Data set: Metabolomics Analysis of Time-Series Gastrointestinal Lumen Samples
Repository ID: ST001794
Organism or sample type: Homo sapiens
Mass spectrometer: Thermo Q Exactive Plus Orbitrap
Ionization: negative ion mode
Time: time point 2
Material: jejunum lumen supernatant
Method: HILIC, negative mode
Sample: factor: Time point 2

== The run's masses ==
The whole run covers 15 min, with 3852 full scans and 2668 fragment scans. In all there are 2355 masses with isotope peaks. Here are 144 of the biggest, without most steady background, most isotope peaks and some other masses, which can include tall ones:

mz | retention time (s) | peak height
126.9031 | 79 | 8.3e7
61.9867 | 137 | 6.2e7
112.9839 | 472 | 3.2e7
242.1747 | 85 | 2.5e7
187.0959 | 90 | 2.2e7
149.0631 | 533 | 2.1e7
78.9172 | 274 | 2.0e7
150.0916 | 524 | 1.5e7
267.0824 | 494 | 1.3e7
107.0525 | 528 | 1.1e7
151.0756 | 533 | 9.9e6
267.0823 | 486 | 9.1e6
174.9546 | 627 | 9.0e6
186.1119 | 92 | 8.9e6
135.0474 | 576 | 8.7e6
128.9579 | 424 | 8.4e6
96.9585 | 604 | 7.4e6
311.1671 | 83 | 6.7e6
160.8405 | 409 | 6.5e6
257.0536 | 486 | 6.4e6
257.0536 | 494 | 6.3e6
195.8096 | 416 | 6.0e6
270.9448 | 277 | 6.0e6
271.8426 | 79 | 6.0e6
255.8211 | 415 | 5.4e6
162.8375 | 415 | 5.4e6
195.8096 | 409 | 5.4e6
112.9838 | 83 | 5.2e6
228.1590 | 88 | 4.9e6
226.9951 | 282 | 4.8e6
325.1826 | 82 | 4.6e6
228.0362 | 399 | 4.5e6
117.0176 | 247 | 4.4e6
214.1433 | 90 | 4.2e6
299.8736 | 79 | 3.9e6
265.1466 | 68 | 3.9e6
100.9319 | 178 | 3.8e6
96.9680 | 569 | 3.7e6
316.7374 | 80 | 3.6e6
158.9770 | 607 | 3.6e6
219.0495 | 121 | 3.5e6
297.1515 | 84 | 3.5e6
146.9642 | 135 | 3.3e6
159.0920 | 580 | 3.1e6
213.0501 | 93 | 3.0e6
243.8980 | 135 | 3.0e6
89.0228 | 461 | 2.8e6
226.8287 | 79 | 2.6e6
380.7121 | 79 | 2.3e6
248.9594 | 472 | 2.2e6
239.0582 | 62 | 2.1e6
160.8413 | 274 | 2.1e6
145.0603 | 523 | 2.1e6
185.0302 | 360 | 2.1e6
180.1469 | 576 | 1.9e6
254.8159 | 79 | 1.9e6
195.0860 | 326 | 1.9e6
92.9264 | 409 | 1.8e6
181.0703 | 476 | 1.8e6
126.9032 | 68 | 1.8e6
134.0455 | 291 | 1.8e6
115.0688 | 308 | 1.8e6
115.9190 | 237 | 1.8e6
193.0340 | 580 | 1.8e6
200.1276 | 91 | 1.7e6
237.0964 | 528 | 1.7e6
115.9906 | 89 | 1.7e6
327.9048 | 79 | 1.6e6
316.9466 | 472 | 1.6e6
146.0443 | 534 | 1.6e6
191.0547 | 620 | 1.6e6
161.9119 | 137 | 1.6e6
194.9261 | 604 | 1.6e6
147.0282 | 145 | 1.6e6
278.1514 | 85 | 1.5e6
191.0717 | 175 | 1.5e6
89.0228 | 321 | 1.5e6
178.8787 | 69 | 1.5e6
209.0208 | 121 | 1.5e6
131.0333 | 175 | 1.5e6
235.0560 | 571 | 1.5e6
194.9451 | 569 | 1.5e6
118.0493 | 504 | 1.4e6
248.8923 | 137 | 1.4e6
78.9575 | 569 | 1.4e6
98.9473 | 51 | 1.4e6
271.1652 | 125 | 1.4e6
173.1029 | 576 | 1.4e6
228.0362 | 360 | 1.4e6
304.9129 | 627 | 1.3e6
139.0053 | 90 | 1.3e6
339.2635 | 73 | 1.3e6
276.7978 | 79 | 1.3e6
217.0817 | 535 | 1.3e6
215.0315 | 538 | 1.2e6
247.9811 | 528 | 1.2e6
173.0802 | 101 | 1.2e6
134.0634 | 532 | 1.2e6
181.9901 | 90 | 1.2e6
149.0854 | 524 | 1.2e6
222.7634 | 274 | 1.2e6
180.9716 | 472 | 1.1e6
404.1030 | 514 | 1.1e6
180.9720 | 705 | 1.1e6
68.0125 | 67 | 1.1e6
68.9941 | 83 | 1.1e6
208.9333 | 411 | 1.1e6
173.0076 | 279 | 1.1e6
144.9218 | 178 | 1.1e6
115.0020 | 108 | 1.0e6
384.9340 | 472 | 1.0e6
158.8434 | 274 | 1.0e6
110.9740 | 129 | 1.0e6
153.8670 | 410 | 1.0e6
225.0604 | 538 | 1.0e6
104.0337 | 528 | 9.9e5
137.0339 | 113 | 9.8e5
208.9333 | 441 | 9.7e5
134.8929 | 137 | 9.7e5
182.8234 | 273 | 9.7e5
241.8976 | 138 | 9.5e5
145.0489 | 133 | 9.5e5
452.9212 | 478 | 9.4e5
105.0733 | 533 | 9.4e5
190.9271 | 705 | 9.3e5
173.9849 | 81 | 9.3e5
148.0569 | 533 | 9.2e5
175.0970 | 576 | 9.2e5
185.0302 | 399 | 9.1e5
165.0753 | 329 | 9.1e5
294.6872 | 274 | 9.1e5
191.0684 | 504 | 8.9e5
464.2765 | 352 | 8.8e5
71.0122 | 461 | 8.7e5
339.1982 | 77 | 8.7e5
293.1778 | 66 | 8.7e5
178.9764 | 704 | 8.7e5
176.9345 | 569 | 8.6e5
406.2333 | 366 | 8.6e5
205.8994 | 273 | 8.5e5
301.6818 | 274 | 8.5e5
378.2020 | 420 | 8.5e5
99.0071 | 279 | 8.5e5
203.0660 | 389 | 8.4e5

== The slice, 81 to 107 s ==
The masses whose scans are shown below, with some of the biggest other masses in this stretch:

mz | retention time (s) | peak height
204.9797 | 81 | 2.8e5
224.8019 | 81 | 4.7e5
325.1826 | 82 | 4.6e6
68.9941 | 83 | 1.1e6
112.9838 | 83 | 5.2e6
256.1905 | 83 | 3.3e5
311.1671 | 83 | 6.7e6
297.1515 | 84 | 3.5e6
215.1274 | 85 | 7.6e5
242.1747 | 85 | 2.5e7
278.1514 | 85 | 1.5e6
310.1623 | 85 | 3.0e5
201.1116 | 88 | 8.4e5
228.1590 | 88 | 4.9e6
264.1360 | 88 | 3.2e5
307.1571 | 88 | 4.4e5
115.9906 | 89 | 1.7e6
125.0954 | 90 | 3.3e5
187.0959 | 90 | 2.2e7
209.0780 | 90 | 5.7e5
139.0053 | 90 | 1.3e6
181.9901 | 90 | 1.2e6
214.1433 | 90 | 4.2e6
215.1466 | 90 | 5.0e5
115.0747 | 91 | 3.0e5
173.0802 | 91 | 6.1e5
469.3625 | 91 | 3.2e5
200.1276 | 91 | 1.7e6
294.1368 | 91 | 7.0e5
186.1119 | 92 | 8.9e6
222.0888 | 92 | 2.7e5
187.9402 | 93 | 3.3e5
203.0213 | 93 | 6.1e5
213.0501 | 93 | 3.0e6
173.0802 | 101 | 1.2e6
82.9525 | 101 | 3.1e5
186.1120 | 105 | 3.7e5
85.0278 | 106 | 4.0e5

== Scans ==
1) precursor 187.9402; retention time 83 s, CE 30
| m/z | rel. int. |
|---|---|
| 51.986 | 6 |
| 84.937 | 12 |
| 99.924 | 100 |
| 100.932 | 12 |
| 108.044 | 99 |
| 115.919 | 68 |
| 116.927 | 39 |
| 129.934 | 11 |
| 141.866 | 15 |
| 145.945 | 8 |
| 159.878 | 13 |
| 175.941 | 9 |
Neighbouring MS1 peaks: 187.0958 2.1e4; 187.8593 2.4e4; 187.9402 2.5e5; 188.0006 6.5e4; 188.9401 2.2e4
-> Likely inorganic or metal-containing ion.

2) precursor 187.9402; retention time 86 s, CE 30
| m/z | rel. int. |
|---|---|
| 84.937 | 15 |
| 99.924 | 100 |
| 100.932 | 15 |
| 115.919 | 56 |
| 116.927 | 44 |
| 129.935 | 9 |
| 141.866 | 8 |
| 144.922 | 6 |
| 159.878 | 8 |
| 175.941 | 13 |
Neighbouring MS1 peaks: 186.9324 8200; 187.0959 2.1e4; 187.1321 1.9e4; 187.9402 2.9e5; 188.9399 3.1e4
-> Likely inorganic or metal-containing ion.

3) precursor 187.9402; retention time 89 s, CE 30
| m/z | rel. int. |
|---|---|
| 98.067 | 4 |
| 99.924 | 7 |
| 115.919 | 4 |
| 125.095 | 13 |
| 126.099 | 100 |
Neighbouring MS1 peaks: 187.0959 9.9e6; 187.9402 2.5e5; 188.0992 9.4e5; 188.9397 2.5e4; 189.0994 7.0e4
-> Likely inorganic or metal-containing ion. This scan alone may not settle the call. The spectrum may be mixed.

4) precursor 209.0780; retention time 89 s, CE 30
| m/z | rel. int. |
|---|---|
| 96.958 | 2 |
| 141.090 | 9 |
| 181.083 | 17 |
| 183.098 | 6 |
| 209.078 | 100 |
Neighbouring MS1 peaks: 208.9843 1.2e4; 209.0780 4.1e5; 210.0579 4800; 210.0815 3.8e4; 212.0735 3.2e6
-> Likely Azelaic acid, O=C(O)CCCCCCCC(=O)O (C9H16O4, [M+Na-2H]-). Class: Fatty Acyls. Another ion of the same compound would help confirm this.
Peak formulas, by exact mass:
  209.078 = C9H14NaO4- (precursor)
  181.083 = C8H14NaO3- (CO lost)
  141.090 = C8H13O2- from *CCCCCCCC(=O)O

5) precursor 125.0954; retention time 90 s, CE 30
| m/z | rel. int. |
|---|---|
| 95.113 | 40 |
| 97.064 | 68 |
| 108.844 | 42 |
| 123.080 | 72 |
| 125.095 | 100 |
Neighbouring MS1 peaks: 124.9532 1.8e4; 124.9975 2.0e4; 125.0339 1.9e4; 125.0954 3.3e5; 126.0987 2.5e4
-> The ion is C8H13O-. May be an in-source fragment.

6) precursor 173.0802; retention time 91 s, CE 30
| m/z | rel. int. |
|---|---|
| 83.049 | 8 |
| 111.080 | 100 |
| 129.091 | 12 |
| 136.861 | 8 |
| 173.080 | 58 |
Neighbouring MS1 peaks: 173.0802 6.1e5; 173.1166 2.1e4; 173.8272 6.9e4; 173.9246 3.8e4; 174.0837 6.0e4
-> Likely Suberic acid, O=C(O)CCCCCCC(=O)O (C8H14O4, [M-H]-).
Peak formulas, by exact mass:
  173.080 = C8H13O4- (precursor)
  129.091 = C7H13O2- (CO2 lost)
  111.080 = C7H11O- (CH2O3 lost)
  83.049 = C5H7O- (C3H6O3 lost)
Structure candidates for C8H14O4 [M-H]-, most likely first:
  Suberic acid, O=C(O)CCCCCCC(=O)O (81%)
  something else (19%)

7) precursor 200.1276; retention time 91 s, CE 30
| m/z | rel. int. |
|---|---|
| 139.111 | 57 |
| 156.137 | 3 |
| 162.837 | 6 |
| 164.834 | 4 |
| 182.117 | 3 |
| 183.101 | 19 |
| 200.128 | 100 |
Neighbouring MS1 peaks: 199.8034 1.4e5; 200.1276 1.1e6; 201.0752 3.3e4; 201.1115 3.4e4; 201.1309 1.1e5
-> [M-H]- of C10H19NO3; best candidate, uncertain: 10-amino-10-oxodecanoic acid, NC(=O)CCCCCCCCC(=O)O.
Peak formulas, by exact mass:
  200.128 = C10H18NO3- (precursor)
  183.101 = C10H15O3- (NH3 lost)
  182.117 = C10H16NO2- (H2O lost)
  156.137 = C9H18NO- (CO2 lost)
  139.111 = C9H15O- (CH3NO2 lost)
Structure candidates for C10H19NO3 [M-H]-, most likely first:
  10-amino-10-oxodecanoic acid, NC(=O)CCCCCCCCC(=O)O (68%)
  something else (32%)

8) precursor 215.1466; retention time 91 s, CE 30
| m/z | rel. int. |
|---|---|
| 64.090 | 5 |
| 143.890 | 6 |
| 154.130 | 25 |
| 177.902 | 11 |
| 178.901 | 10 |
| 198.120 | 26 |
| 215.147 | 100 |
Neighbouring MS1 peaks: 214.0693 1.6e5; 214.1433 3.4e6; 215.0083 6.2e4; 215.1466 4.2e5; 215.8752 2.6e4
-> Best ion formula, uncertain: C11H20NO3-. What was isolated is the M+1 isotope of that ion.

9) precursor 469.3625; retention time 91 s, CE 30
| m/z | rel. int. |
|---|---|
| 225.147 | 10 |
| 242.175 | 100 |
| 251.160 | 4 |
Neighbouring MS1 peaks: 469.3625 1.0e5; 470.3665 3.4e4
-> Ranked ion formulas (unconfirmed): C26H49N2O5-, score 0.67. Top candidate: [M-H]- of C26H50N2O5. Under C26H49N2O5-: fragment formulas: 251.160 C10H23N2O5-, 242.175 C13H24NO3-, 225.147 C13H21O3-.

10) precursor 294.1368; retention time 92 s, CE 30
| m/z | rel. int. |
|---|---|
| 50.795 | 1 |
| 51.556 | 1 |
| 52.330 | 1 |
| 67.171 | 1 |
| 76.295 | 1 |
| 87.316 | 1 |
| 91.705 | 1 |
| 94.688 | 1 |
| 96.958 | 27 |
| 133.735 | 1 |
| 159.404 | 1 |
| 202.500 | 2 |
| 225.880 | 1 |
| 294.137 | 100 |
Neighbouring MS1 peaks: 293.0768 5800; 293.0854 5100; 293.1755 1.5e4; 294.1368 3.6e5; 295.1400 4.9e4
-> Likely formula C12H25NO5S ([M-H]-, ion C12H24NO5S-). This scan alone may not settle the call.
Peak formulas, by exact mass:
  294.137 = C12H24NO5S- (precursor)
  96.958 = HO4S-

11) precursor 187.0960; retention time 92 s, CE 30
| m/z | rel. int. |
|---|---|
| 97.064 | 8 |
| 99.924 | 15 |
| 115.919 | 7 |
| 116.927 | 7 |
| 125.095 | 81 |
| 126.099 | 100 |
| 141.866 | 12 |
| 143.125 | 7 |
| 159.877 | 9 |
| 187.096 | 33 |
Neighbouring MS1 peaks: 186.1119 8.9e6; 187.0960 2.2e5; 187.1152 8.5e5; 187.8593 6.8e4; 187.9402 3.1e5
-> Comes out with scan 4, and together they fit one molecule, C9H16O4, as [M+Na-2H]- there and [M-H]- here. That would make the ion C9H15O4-.

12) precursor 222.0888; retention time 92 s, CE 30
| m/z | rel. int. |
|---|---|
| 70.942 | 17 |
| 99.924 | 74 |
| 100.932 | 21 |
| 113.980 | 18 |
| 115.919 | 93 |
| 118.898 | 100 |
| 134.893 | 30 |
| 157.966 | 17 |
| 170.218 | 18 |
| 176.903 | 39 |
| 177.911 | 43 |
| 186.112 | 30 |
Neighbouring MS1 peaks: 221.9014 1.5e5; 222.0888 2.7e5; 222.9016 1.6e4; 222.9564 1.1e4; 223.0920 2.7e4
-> The ion is C9H17ClNO3-. Another ion of the same compound would help confirm this. Some main peaks are unassigned, so the spectrum may be mixed.

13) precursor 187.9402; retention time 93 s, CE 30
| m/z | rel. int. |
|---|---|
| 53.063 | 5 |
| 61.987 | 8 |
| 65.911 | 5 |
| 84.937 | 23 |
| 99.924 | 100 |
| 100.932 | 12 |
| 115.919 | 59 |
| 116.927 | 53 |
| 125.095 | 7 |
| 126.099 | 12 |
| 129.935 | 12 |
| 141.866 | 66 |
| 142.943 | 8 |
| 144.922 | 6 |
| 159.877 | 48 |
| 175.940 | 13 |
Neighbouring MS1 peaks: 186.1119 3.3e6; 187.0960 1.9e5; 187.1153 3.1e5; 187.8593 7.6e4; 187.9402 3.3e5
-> Likely inorganic or metal-containing ion.

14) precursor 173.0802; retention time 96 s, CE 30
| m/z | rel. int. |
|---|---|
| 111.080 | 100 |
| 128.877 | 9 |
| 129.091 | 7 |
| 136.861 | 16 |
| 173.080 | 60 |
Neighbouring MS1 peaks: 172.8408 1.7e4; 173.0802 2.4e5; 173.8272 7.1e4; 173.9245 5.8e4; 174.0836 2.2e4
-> Level 2: Suberic acid | C8H14O4 | [M-H]- | O=C(O)CCCCCCC(=O)O Stereochemistry is not determined.
Peak formulas, by exact mass:
  173.080 = C8H13O4- (precursor)
  129.091 = C7H13O2- (CO2 lost)
  111.080 = C7H11O- (CH2O3 lost)

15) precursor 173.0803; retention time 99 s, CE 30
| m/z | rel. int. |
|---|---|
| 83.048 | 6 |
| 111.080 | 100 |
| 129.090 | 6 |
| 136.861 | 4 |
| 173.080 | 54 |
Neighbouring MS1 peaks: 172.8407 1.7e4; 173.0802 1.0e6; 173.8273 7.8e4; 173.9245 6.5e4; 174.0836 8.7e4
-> Likely Suberic acid, O=C(O)CCCCCCC(=O)O (C8H14O4, [M-H]-). Class: Fatty Acyls.
Peak formulas, by exact mass:
  173.080 = C8H13O4- (precursor)
  129.090 = C7H13O2- (CO2 lost)
  111.080 = C7H11O- (CH2O3 lost)
  83.048 = C5H7O- (C3H6O3 lost)
Structure candidates for C8H14O4 [M-H]-, most likely first:
  Suberic acid, O=C(O)CCCCCCC(=O)O (82%)
  something else (18%)

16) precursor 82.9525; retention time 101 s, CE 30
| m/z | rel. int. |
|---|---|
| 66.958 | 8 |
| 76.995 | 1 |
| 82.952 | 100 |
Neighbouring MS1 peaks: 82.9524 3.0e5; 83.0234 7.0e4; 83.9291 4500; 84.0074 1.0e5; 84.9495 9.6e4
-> Likely inorganic or metal-containing ion. This scan alone may not settle the call.

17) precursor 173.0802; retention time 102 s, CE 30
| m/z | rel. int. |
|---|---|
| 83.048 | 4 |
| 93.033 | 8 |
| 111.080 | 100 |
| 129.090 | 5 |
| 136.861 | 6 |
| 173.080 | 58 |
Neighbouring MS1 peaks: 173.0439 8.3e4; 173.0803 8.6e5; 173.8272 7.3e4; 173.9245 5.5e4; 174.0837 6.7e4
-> Putatively Suberic acid (C8H14O4, [M-H]-): O=C(O)CCCCCCC(=O)O Lipid shorthand: FA 8:1;O2.
Peak formulas, by exact mass:
  173.080 = C8H13O4- (precursor)
  129.090 = C7H13O2- (CO2 lost)
  111.080 = C7H11O- (CH2O3 lost)
  83.048 = C5H7O- (C3H6O3 lost)

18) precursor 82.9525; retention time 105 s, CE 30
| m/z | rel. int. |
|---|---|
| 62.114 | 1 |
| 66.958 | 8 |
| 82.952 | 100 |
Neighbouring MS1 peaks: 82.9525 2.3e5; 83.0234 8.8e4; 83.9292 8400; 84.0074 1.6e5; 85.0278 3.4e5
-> Likely inorganic or metal-containing ion. This scan alone may not settle the call.

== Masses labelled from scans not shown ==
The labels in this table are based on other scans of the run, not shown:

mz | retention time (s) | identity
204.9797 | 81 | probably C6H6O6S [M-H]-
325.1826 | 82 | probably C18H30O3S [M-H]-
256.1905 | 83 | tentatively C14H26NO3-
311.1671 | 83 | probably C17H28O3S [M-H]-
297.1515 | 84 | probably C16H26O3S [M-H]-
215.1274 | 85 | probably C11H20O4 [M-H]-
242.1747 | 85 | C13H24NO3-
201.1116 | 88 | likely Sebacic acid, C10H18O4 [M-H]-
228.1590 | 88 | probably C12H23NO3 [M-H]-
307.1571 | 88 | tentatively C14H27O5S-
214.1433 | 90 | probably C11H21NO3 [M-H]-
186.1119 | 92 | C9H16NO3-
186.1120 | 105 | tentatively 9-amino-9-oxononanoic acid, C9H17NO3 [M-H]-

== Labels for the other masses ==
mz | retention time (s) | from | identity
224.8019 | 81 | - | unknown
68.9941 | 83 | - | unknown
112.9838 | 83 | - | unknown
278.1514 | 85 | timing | probably [M+Cl]- of the molecule that gives 242.1747 (C13H25NO3)
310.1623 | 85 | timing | probably [M-H+HCOONa]- of the molecule that gives 242.1747 (C13H25NO3)
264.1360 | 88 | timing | probably [M+Cl]- of the molecule that gives 228.1590 (C12H23NO3)
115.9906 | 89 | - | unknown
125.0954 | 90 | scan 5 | probably C8H13O-
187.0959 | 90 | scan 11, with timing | probably [M-H]- of the molecule that gives 209.0780 (likely Azelaic acid)
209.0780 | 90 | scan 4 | likely Azelaic acid, C9H16O4 [M+Na-2H]-
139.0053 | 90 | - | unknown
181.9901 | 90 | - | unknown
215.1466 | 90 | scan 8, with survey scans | probably an isotope peak of 214.1433
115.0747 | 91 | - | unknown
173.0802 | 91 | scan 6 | likely Suberic acid, C8H14O4 [M-H]-
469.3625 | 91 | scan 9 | unknown
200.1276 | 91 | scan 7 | tentatively 10-amino-10-oxodecanoic acid, C10H19NO3 [M-H]-
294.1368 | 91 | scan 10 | probably C12H25NO5S [M-H]-
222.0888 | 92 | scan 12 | probably C9H17ClNO3- (the spectrum may be mixed)
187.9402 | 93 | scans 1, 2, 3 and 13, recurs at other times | probably an inorganic or metal-containing ion (perhaps background, or a peak's tail)
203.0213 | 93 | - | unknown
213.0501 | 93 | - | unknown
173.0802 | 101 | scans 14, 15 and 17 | putatively Suberic acid, C8H14O4 [M-H]-
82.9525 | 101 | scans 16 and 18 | probably an inorganic or metal-containing ion
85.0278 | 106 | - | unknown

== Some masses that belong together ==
- At 85 s, 3 masses probably come from one molecule, C13H25NO3: 242.1747 [M-H]-, 278.1514 [M+Cl]- and 310.1623 [M-H+HCOONa]-.
- At 88 s, 2 masses probably come from one molecule, C12H23NO3: 228.1590 [M-H]- and 264.1360 [M+Cl]-.
- At 90 s, 2 masses probably come from one molecule, likely Azelaic acid (C9H16O4): 209.0780 [M+Na-2H]- and 187.0959 [M-H]-.